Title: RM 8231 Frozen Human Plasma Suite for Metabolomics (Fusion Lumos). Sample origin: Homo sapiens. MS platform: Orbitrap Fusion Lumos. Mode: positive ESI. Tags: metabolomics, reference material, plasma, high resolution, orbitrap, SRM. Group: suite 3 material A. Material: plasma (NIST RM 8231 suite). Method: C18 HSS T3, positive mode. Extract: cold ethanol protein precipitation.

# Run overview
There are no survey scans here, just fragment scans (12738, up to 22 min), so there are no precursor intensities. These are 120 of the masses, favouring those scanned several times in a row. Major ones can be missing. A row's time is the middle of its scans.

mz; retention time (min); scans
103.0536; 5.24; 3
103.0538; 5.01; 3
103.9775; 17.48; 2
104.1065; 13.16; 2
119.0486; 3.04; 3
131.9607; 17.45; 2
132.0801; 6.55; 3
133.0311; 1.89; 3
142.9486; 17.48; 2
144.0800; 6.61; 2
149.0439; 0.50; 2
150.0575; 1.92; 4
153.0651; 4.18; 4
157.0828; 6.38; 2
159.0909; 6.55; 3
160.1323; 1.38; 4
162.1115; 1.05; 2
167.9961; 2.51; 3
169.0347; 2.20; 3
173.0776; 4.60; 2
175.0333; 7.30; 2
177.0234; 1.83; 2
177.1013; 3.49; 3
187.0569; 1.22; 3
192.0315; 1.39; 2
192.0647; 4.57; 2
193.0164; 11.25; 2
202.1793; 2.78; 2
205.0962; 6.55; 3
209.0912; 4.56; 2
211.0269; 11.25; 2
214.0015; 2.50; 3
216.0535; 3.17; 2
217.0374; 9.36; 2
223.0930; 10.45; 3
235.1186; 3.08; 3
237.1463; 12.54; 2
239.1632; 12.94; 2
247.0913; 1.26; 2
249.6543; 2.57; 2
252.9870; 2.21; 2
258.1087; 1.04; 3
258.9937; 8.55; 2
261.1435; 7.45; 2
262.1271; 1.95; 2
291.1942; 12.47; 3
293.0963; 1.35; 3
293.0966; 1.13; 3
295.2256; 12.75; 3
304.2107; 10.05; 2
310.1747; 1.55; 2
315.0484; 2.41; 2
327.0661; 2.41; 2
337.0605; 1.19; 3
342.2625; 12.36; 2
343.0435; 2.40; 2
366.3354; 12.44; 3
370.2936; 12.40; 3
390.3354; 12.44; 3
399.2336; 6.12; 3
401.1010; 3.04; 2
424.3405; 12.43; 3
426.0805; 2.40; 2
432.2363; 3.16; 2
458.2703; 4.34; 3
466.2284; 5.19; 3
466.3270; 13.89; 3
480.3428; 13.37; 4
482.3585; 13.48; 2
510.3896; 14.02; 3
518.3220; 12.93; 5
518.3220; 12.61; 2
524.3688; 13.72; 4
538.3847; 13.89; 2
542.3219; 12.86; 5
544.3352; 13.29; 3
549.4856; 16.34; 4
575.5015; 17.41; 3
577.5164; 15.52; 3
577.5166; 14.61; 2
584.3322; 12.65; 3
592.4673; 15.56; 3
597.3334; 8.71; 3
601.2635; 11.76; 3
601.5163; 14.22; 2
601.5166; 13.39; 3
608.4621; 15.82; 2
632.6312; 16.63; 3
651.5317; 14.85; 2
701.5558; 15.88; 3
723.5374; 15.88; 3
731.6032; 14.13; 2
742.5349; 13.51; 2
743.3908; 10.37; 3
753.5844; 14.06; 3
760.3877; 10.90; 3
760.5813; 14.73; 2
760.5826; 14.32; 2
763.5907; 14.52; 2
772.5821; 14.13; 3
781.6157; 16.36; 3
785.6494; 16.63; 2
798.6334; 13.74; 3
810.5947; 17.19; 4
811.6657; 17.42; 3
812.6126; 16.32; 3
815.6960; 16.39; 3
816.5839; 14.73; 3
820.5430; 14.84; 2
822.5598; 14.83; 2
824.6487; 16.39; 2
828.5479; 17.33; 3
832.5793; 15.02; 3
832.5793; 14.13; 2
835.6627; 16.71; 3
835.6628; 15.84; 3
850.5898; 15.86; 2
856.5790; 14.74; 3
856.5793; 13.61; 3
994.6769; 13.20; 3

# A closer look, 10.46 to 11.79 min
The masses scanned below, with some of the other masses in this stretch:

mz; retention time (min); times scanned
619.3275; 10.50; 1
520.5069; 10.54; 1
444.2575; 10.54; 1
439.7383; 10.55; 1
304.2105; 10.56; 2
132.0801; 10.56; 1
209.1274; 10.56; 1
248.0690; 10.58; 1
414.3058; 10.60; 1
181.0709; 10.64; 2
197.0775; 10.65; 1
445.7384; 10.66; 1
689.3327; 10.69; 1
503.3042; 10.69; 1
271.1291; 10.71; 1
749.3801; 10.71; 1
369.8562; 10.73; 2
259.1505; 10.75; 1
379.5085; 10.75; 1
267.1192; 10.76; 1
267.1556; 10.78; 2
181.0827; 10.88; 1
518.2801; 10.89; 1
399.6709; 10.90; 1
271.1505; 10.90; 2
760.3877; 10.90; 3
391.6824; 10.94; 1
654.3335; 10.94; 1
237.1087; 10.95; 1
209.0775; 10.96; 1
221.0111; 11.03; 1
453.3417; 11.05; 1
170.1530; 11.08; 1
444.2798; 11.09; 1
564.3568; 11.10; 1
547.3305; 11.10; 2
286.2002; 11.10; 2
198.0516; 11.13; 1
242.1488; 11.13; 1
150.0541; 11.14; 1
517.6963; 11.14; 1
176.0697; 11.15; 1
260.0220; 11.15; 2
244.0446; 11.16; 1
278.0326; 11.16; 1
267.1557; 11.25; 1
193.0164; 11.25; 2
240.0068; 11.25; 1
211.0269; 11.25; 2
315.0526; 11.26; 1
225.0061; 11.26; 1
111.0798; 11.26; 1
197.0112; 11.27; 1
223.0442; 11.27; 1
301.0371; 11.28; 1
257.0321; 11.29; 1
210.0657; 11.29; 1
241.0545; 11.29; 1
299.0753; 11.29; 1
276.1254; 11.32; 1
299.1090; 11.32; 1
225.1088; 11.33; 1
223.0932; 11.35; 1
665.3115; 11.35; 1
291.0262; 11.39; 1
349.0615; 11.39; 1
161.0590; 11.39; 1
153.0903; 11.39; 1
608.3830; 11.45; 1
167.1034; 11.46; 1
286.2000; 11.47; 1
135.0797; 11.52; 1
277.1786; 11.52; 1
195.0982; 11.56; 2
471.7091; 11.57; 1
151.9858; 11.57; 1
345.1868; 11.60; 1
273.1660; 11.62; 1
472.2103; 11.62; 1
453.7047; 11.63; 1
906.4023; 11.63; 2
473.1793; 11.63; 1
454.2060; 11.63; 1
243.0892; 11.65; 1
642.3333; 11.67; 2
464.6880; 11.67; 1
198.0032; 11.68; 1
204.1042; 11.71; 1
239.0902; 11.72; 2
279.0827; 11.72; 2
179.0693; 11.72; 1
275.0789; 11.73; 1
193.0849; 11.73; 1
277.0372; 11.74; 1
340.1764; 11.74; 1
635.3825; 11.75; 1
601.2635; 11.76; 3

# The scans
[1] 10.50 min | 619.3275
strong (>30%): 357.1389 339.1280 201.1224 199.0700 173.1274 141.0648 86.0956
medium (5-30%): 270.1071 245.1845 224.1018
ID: C26H47N6O11+; most likely C26H46N6O11 as [M+H]+. No structure assigned. Confidence 0.95.
Assigned peaks:
  339.1280 C14H19N4O6+
  270.1071 C11H16N3O5+
  245.1845 C12H25N2O3+
  224.1018 C10H14N3O3+
  201.1224 C9H17N2O3+
  199.0700 C8H11N2O4+
  173.1274 C8H17N2O2+
  141.0648 C6H9N2O2+
  86.0956 C5H12N+

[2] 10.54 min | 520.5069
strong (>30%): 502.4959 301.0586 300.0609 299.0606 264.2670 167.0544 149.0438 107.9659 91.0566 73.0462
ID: Level 3: Cer 18:1;O2/16:0 | C34H67NO3 | [M+H-H2O]+.
Assigned peaks:
  502.4959 C34H64NO+
  264.2670 C18H34N+

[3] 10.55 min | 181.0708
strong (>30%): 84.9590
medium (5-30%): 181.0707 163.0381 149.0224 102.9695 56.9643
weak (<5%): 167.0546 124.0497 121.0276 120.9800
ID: Tentative composition C7H9N4O2+. The call may need more than this one scan. Some main peaks are unassigned, so the spectrum may be mixed.

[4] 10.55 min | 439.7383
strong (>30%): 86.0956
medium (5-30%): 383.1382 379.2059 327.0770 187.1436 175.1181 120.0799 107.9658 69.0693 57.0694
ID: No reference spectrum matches. Formula: undetermined. Small ions: 120.0799 C8H10N+, 86.0956 C5H12N+, 69.0693 C5H9+, 57.0694 C4H9+.

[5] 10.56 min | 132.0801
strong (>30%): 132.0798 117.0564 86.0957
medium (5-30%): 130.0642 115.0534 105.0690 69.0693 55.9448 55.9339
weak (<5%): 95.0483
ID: Composition C9H10N+; not identified further. Confidence 1.00.
Assigned peaks:
  132.0798 precursor
  117.0564 C8H7N+•
  115.0534 C9H7+
  105.0690 C8H9+

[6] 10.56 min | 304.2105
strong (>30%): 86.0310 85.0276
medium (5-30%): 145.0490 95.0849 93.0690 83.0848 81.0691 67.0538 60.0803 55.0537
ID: Fragments are those of a acylcarnitine. Mass fits CAR 8:0;O, C15H29NO5, as [M+H]+.
Assigned peaks:
  145.0490 C6H9O4+
  95.0849 C7H11+
  93.0690 C7H9+
  85.0276 C4H5O2+
  83.0848 C6H11+
  81.0691 C6H9+
  67.0538 C5H7+
  60.0803 C3H10N+
  55.0537 C4H7+

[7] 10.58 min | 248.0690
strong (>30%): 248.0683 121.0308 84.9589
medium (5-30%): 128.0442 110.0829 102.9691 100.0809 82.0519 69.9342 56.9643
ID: Tentative composition C8H14N3O4S+. The call may need more than this one scan. Confidence 0.79.
Assigned peaks:
  248.0683 precursor
  128.0442 C4H6N3O2+
  121.0308 C4H9O2S+

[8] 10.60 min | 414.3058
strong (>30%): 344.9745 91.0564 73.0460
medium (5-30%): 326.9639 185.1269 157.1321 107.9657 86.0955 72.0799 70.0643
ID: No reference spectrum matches. Formula: undetermined. Small ions: 157.1321 C8H17N2O+, 86.0955 C5H12N+, 72.0799 C4H10N+, 70.0643 C4H8N+.

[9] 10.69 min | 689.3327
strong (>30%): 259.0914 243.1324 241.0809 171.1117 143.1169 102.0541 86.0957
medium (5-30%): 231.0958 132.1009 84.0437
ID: C29H49N6O13+; most likely C29H48N6O13 as [M+H]+. No structure assigned. Confidence 0.98.
Assigned peaks:
  231.0958 C9H15N2O5+
  171.1117 C8H15N2O2+
  143.1169 C7H15N2O+
  132.1009 C6H14NO2+
  102.0541 C4H8NO2+
  86.0957 C5H12N+
  84.0437 C4H6NO+

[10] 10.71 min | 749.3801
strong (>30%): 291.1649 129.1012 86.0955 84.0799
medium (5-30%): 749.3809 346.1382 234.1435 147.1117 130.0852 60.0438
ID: C34H53N8O11+; most likely C34H52N8O11 as [M+H]+. No structure assigned. Confidence 0.94. Likely class: Polypeptides.
Assigned peaks:
  749.3809 precursor
  147.1117 C6H15N2O2+
  130.0852 C6H12NO2+
  129.1012 C6H13N2O+
  86.0955 C5H12N+
  84.0799 C5H10N+
  60.0438 C2H6NO+

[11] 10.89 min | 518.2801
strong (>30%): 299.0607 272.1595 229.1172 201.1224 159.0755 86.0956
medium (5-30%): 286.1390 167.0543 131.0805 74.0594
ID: C22H40N5O9+; most likely C22H39N5O9 as [M+H]+. No structure assigned. Confidence 0.99. Likely class: Polypeptides.
Assigned peaks:
  299.0607 C12H13NO8+•
  286.1390 C14H22O6+•
  229.1172 C10H17N2O4+
  201.1224 C9H17N2O3+
  159.0755 C6H11N2O3+
  131.0805 C5H11N2O2+
  86.0956 C5H12N+
  74.0594 C3H8NO+

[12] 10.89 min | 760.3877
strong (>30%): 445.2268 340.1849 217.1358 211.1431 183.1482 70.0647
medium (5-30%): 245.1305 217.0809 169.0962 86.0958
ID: C33H58N7O11S+; most likely C33H57N7O11S as [M+H]+. No structure assigned. Confidence 0.97. Likely class: Polypeptides.
Assigned peaks:
  445.2268 C19H33N4O8+
  217.1358 C10H21N2OS+
  211.1431 C11H19N2O2+
  183.1482 C10H19N2O+
  169.0962 C8H13N2O2+
  86.0958 C5H12N+
  70.0647 C4H8N+

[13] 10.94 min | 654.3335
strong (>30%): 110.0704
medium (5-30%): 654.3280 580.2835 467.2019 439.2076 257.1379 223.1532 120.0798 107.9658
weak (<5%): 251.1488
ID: C31H44N9O7+; most likely C31H43N9O7 as [M+H]+. No structure assigned. Confidence 0.99. Likely class: Polypeptides.
Assigned peaks:
  654.3280 precursor
  580.2835 C29H38N7O6+
  257.1379 C14H17N4O+
  251.1488 C12H19N4O2+
  120.0798 C8H10N+
  110.0704 C5H8N3+
Chance of each structure for C31H43N9O7 [M+H]+:
  0.12 CC(C)CC(NC(=O)C(Cc1cnc[nH]1)NC(=O)C(Cc1ccccc1)NC(=O)C(C)NC(=O)C1CCC(=O)N1)C(=O)NCC(N)=O (in silico)
  0.03 CCC(C)C(NC(=O)C(Cc1cnc[nH]1)NC(=O)C(Cc1ccccc1)NC(=O)C(C)NC(=O)C1CCC(=O)N1)C(=O)NCC(N)=O (in silico)
  0.85 none of these

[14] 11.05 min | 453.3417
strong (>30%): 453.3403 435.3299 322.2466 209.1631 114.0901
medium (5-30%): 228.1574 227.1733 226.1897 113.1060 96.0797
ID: Composition C24H45N4O4+; not identified further. Confidence 0.99.
Assigned peaks:
  453.3403 precursor
  435.3299 C24H43N4O3+
  322.2466 C18H32N3O2+
  228.1574 C12H22NO3+
  227.1733 C12H23N2O2+
  226.1897 C12H24N3O+
  209.1631 C12H21N2O+
  114.0901 C6H12NO+
  113.1060 C6H13N2+
  96.0797 C6H10N+

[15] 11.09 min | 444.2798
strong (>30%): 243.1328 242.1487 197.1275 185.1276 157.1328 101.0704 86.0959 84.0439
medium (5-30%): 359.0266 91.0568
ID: C20H38N5O6+; most likely C20H37N5O6 as [M+H]+. No structure assigned. Confidence 0.99.
Assigned peaks:
  243.1328 C11H19N2O4+
  242.1487 C11H20N3O3+
  197.1275 C10H17N2O2+
  185.1276 C9H17N2O2+
  157.1328 C8H17N2O+
  101.0704 C4H9N2O+
  86.0959 C5H12N+
  84.0439 C4H6NO+

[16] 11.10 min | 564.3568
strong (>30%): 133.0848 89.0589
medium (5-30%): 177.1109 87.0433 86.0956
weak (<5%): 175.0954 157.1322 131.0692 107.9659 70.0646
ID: Composition C24H54NO13+; not identified further. Confidence 1.00.
Assigned peaks:
  177.1109 C8H17O4+
  133.0848 C6H13O3+
  89.0589 C4H9O2+
  87.0433 C4H7O2+

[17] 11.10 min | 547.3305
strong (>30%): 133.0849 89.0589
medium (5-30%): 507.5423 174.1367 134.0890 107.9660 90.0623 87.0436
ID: Likely dodecaethylene glycol, OCCOCCOCCOCCOCCOCCOCCOCCOCCOCCOCCOCCO (C24H50O13, [M+H]+). Confidence 0.87. Likely class: Organooxygen compounds.
Assigned peaks:
  133.0849 C6H13O3+ (piece *CCOCCOCCO)
  89.0589 C4H9O2+ (piece *CCOCCO)
  87.0436 C4H7O2+
Chance of each structure for C24H50O13 [M+H]+:
  0.87 dodecaethylene glycol, OCCOCCOCCOCCOCCOCCOCCOCCOCCOCCOCCOCCO
  0.13 none of these

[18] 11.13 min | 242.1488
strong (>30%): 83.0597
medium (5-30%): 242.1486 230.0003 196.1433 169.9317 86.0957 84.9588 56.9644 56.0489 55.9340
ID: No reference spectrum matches. Candidate ion formulas, none certain: C11H20N3O3+, score 0.80. If right, neutral C11H19N3O3, [M+H]+. If C11H20N3O3+: fragments: 196.1433 C10H18N3O+, 86.0957 C5H12N+, 83.0597 C4H7N2+, 56.0489 C3H6N+. Neutral losses: CH2O2 to 196.1433.

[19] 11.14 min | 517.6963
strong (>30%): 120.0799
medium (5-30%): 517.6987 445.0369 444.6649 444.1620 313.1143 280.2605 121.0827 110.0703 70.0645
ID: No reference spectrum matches. Formula: undetermined. Small ions: 120.0799 C8H10N+, 110.0703 C5H8N3+, 70.0645 C4H8N+.

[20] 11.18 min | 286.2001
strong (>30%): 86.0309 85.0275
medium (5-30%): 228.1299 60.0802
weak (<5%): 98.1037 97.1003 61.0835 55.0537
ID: [M+H]+ of CAR 8:1, C15H27NO4 (rule-based lipid annotation).
Assigned peaks:
  85.0275 C4H5O2+
  60.0802 C3H10N+

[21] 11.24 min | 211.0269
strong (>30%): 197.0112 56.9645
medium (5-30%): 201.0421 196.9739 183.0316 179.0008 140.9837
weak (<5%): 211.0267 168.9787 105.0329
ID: Reads as calcium adduct ion (CaC8H11O4+). Confidence 0.65.

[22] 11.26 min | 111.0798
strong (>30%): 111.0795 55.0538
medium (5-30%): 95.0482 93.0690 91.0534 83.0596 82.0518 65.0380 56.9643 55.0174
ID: Composition C7H11O+; not identified further. Confidence 0.93.
Assigned peaks:
  111.0795 precursor
  95.0482 C6H7O+
  93.0690 C7H9+
  65.0380 C5H5+
  55.0538 C4H7+
  55.0174 C3H3O+

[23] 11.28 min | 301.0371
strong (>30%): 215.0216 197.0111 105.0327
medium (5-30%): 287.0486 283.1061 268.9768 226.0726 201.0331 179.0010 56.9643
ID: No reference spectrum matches. Formula: undetermined.

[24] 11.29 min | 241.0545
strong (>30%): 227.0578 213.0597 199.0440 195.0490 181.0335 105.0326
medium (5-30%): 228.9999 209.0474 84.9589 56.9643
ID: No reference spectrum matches. Formula: undetermined. Neutral losses: CO to 213.0597, C2H2O to 199.0440, CH2O2 to 195.0490, C2H4O2 to 181.0335.

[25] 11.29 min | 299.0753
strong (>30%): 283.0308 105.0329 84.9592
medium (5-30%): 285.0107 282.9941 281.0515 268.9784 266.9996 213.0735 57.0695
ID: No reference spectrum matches. Formula: undetermined. Neutral losses: C3H2O3 to 213.0735. Small ions: 57.0695 C4H9+.

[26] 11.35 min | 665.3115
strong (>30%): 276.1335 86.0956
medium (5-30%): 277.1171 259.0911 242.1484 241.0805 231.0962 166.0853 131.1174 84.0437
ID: C30H45N6O11+; most likely C30H44N6O11 as [M+H]+. No structure assigned. Confidence 0.99. Likely class: Carboxylic acids and derivatives.
Assigned peaks:
  276.1335 C16H20O4+•
  242.1484 C11H20N3O3+
  166.0853 C9H12NO2+
  131.1174 C6H15N2O+
  86.0956 C5H12N+
  84.0437 C4H6NO+
Chance of each structure for C30H44N6O11 [M+H]+:
  0.15 CC(C)CC(NC(=O)C(CCC(=O)O)NC(=O)C(N)CCC(=O)O)C(=O)NC(CCC(N)=O)C(=O)NC(Cc1ccccc1)C(=O)O (in silico)
  0.85 none of these

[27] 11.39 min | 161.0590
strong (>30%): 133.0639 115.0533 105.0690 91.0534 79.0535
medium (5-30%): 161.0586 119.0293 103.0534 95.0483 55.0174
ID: Composition C10H9O2+; not identified further. Confidence 1.00.
Assigned peaks:
  161.0586 precursor
  133.0639 C9H9O+
  115.0533 C9H7+
  105.0690 C8H9+
  103.0534 C8H7+
  95.0483 C6H7O+
  91.0534 C7H7+
  79.0535 C6H7+
  55.0174 C3H3O+

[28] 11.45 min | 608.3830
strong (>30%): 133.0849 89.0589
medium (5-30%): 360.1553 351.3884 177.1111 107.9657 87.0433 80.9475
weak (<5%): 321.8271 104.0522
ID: HO-PEG13-OH, OCCOCCOCCOCCOCCOCCOCCOCCOCCOCCOCCOCCOCCO; C26H54O14, [M+NH4]+. No standard was run. Confidence 0.95. Likely class: Organooxygen compounds.
Assigned peaks:
  177.1111 C8H17O4+ (piece *CCOCCOCCOCCO)
  133.0849 C6H13O3+ (piece *CCOCCOCCO)
  89.0589 C4H9O2+ (piece *CCOCCO)
  87.0433 C4H7O2+
Chance of each structure for C26H54O14 [M+NH4]+:
  0.95 HO-PEG13-OH, OCCOCCOCCOCCOCCOCCOCCOCCOCCOCCOCCOCCOCCO
  0.05 none of these

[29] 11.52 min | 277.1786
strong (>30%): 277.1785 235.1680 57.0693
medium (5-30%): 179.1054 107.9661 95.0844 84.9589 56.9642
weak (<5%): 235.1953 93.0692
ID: Composition C17H25O3+; not identified further. Confidence 1.00.
Assigned peaks:
  277.1785 precursor
  235.1680 C15H23O2+
  179.1054 C11H15O2+
  95.0844 C7H11+
  93.0692 C7H9+
  57.0693 C4H9+

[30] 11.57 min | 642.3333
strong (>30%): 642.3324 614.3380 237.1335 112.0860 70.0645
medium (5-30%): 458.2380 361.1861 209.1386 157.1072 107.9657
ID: C30H44N9O7+; most likely C30H43N9O7 as [M+H]+. No structure assigned. Confidence 0.98. Likely class: Carboxylic acids and derivatives.
Assigned peaks:
  642.3324 precursor
  614.3380 C29H44N9O6+
  361.1861 C19H21N8+
  237.1335 C11H17N4O2+
  209.1386 C10H17N4O+
  157.1072 C6H13N4O+
  112.0860 C5H10N3+
  70.0645 C4H8N+

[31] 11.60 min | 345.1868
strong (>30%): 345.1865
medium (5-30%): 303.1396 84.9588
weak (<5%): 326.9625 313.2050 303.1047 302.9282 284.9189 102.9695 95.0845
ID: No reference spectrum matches. Formula: undetermined. Neutral losses: C3H6 to 303.1396. Small ions: 95.0845 C7H11+.

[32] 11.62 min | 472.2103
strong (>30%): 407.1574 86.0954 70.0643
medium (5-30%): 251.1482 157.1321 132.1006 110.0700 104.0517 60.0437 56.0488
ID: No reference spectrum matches. Formula: undetermined. Small ions: 157.1321 C8H17N2O+, 132.1006 C6H14NO2+, 110.0700 C5H8N3+, 86.0954 C5H12N+, 70.0643 C4H8N+, 60.0437 C2H6NO+, 56.0488 C3H6N+.

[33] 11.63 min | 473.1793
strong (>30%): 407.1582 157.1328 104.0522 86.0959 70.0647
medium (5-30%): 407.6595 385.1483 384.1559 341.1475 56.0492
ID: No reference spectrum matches. Candidate ion formulas, none certain: C18H29N6O7S+, score 0.08. Small ions: 157.1328 C8H17N2O+, 86.0959 C5H12N+, 70.0647 C4H8N+, 56.0492 C3H6N+.

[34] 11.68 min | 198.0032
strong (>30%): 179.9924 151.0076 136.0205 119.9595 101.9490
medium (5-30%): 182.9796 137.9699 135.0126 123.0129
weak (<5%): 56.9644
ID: C8H8NOS2+; most likely C8H7NOS2 as [M+H]+. No structure assigned. Confidence 0.92. Likely class: Benzothiazoles.
Assigned peaks:
  182.9796 C7H5NOS2+•
  179.9924 C8H6NS2+
  151.0076 C7H5NOS+•
  136.0205 C7H6NS+
  135.0126 C7H5NS+•
  123.0129 C6H5NS+•
Chance of each structure for C8H7NOS2 [M+H]+:
  0.21 2-methylsulfinyl-1,3-benzothiazole, CS(=O)c1nc2ccccc2s1 (in silico)
  0.79 none of these

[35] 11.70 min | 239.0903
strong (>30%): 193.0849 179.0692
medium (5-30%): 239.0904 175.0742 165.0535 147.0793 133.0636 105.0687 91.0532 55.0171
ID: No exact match. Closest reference: 7,8-dihydroxy-3,5,7-trimethyl-8H-isochromen-6-one, CC1=CC2=C(C)C(=O)C(C)(O)C(O)C2=CO1 ([M+H]+ 223.0965), shifted by +15.9949 (+O). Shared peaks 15, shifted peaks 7. Formula C12H14O5, [M+H]+. Treat the relationship as a lead only.
Assigned peaks:
  239.0904 precursor
  193.0849 C11H13O3+
  179.0692 C10H11O3+
  175.0742 C11H11O2+
  147.0793 C10H11O+
  133.0636 C9H9O+
  105.0687 C8H9+
  91.0532 C7H7+
  55.0171 C3H3O+

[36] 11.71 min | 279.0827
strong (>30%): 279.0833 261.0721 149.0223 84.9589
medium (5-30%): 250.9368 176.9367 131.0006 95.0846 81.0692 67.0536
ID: C12H16NaO6+; most likely C12H16O6 as [M+Na]+. No structure assigned. Confidence 0.92.
Assigned peaks:
  279.0833 precursor
  261.0721 C12H14NaO5+
  149.0223 C8H5O3+
  95.0846 C7H11+
  81.0692 C6H9+
  67.0536 C5H7+

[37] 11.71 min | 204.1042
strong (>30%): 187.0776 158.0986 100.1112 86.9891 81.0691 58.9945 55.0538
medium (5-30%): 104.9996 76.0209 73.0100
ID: Composition C9H18NO2S+; not identified further. Confidence 1.00.
Assigned peaks:
  187.0776 C9H15O2S+
  158.0986 C8H16NS+
  104.9996 C3H5O2S+
  100.1112 C6H14N+
  86.9891 C3H3OS+
  81.0691 C6H9+
  76.0209 C2H6NS+
  73.0100 C3H5S+
  58.9945 C2H3S+
  55.0538 C4H7+

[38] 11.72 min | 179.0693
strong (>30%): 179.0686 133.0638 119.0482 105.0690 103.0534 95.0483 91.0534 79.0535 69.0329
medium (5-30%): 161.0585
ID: Composition C10H11O3+; not identified further. Possibly formed in the source. Confidence 1.00.
Assigned peaks:
  179.0686 precursor
  161.0585 C10H9O2+
  133.0638 C9H9O+
  119.0482 C8H7O+
  105.0690 C8H9+
  103.0534 C8H7+
  95.0483 C6H7O+
  91.0534 C7H7+
  79.0535 C6H7+
  69.0329 C4H5O+

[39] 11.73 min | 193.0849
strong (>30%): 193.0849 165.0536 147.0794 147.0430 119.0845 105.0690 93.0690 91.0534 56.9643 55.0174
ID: Composition C11H13O3+; not identified further. Possibly formed in the source. Confidence 0.99.
Assigned peaks:
  193.0849 precursor
  165.0536 C9H9O3+
  147.0794 C10H11O+
  147.0430 C9H7O2+
  119.0845 C9H11+
  105.0690 C8H9+
  93.0690 C7H9+
  91.0534 C7H7+
  55.0174 C3H3O+

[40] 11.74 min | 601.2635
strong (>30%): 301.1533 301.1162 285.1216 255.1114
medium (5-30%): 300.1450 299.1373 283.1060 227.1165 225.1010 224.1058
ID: C33H37N4O7+; most likely C33H36N4O7 as [M+H]+. No structure assigned. Confidence 0.98. Likely class: Tetrapyrroles and derivatives.
Assigned peaks:
  301.1533 C17H21N2O3+
  301.1162 C16H17N2O4+
  300.1450 C17H20N2O3+•
  299.1373 C17H19N2O3+
  285.1216 C16H17N2O3+
  283.1060 C16H15N2O3+
  255.1114 C15H15N2O2+
  227.1165 C14H15N2O+
  225.1010 C14H13N2O+
  224.1058 C15H14NO+

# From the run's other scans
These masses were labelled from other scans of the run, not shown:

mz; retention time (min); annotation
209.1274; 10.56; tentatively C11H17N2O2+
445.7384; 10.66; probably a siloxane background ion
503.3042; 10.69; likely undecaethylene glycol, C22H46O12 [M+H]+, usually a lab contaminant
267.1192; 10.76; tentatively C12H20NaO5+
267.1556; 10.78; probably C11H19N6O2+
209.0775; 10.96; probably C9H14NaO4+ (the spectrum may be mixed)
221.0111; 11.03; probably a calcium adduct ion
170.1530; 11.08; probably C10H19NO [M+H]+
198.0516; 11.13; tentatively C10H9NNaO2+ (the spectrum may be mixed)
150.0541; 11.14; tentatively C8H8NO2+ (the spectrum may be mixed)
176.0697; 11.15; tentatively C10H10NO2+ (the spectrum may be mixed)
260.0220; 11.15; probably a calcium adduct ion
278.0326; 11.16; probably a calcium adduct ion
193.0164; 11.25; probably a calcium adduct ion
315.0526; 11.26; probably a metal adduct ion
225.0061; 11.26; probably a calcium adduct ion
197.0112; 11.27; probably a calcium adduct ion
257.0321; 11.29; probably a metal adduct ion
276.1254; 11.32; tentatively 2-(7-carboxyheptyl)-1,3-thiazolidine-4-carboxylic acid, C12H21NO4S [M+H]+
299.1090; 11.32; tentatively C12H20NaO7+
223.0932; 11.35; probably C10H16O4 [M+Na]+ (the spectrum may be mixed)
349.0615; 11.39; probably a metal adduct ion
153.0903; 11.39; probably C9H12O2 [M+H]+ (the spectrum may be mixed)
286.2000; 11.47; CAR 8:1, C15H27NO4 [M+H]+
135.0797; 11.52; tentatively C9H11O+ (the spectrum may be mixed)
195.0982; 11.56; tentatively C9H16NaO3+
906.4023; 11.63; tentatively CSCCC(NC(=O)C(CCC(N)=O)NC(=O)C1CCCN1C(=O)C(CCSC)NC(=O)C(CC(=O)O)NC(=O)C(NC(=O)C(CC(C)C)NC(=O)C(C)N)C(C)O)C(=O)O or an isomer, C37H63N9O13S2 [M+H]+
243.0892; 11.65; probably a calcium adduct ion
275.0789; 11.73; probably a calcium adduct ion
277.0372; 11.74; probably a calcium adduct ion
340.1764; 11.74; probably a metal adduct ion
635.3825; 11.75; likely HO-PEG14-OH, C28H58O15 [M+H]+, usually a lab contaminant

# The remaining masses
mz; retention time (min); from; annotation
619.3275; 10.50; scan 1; probably C26H46N6O11 [M+H]+
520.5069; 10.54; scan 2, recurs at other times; Cer 18:1;O2/16:0, C34H67NO3 [M+H-H2O]+ (perhaps background, or a peak's tail)
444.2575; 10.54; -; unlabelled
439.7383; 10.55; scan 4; unlabelled
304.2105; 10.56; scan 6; CAR 8:0;O, C15H29NO5 [M+H]+
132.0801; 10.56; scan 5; C9H10N+
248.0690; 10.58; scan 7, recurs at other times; tentatively C8H14N3O4S+ (perhaps background, or a peak's tail)
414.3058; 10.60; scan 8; unlabelled
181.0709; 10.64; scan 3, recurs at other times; tentatively C7H9N4O2+ (the spectrum may be mixed) (perhaps background, or a peak's tail)
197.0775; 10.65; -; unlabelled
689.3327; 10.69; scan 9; probably C29H48N6O13 [M+H]+
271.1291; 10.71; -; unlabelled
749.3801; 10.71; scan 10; probably C34H52N8O11 [M+H]+
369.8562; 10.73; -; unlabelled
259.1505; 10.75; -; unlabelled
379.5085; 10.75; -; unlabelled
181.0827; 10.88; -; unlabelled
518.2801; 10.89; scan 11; probably C22H39N5O9 [M+H]+
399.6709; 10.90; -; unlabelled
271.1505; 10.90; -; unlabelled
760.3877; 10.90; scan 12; probably C33H57N7O11S [M+H]+
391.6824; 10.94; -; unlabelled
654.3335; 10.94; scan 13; probably C31H43N9O7 [M+H]+
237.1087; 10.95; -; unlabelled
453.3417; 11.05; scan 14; C24H45N4O4+
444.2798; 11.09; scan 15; probably C20H37N5O6 [M+H]+
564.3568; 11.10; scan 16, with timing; probably [M+NH4]+ of the molecule that gives 547.3305 (likely dodecaethylene glycol), usually a lab contaminant
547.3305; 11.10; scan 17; likely dodecaethylene glycol, C24H50O13 [M+H]+, usually a lab contaminant
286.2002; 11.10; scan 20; CAR 8:1, C15H27NO4 [M+H]+
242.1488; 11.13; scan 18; unlabelled
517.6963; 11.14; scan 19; unlabelled
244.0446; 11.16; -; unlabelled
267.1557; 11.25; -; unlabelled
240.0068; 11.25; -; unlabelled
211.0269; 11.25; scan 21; probably a calcium adduct ion
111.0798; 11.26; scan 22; C7H11O+
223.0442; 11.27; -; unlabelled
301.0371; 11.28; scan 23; unlabelled
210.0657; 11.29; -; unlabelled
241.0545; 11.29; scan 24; unlabelled
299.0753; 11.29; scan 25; unlabelled
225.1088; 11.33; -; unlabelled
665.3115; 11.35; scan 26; probably C30H44N6O11 [M+H]+
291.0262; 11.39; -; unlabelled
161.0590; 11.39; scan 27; C10H9O2+
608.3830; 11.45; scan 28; HO-PEG13-OH, C26H54O14 [M+NH4]+, usually a lab contaminant
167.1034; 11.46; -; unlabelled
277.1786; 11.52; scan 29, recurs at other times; C17H25O3+ (perhaps background, or a peak's tail)
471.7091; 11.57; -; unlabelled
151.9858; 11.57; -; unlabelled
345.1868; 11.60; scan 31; unlabelled
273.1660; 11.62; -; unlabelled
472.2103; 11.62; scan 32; unlabelled
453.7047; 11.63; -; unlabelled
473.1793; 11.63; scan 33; unlabelled
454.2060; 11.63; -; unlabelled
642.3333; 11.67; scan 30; probably C30H43N9O7 [M+H]+
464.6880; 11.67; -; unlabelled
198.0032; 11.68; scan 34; probably C8H7NOS2 [M+H]+
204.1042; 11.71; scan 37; C9H18NO2S+
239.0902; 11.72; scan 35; probably C12H14O5 [M+H]+
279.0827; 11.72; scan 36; probably C12H16O6 [M+Na]+
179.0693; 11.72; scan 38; C10H11O3+
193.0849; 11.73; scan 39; C11H13O3+
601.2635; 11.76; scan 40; probably C33H36N4O7 [M+H]+

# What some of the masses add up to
- At 11.10 min, 2 masses probably come from one molecule, likely dodecaethylene glycol (C24H50O13), usually a lab contaminant: 547.3305 [M+H]+ and 564.3568 [M+NH4]+.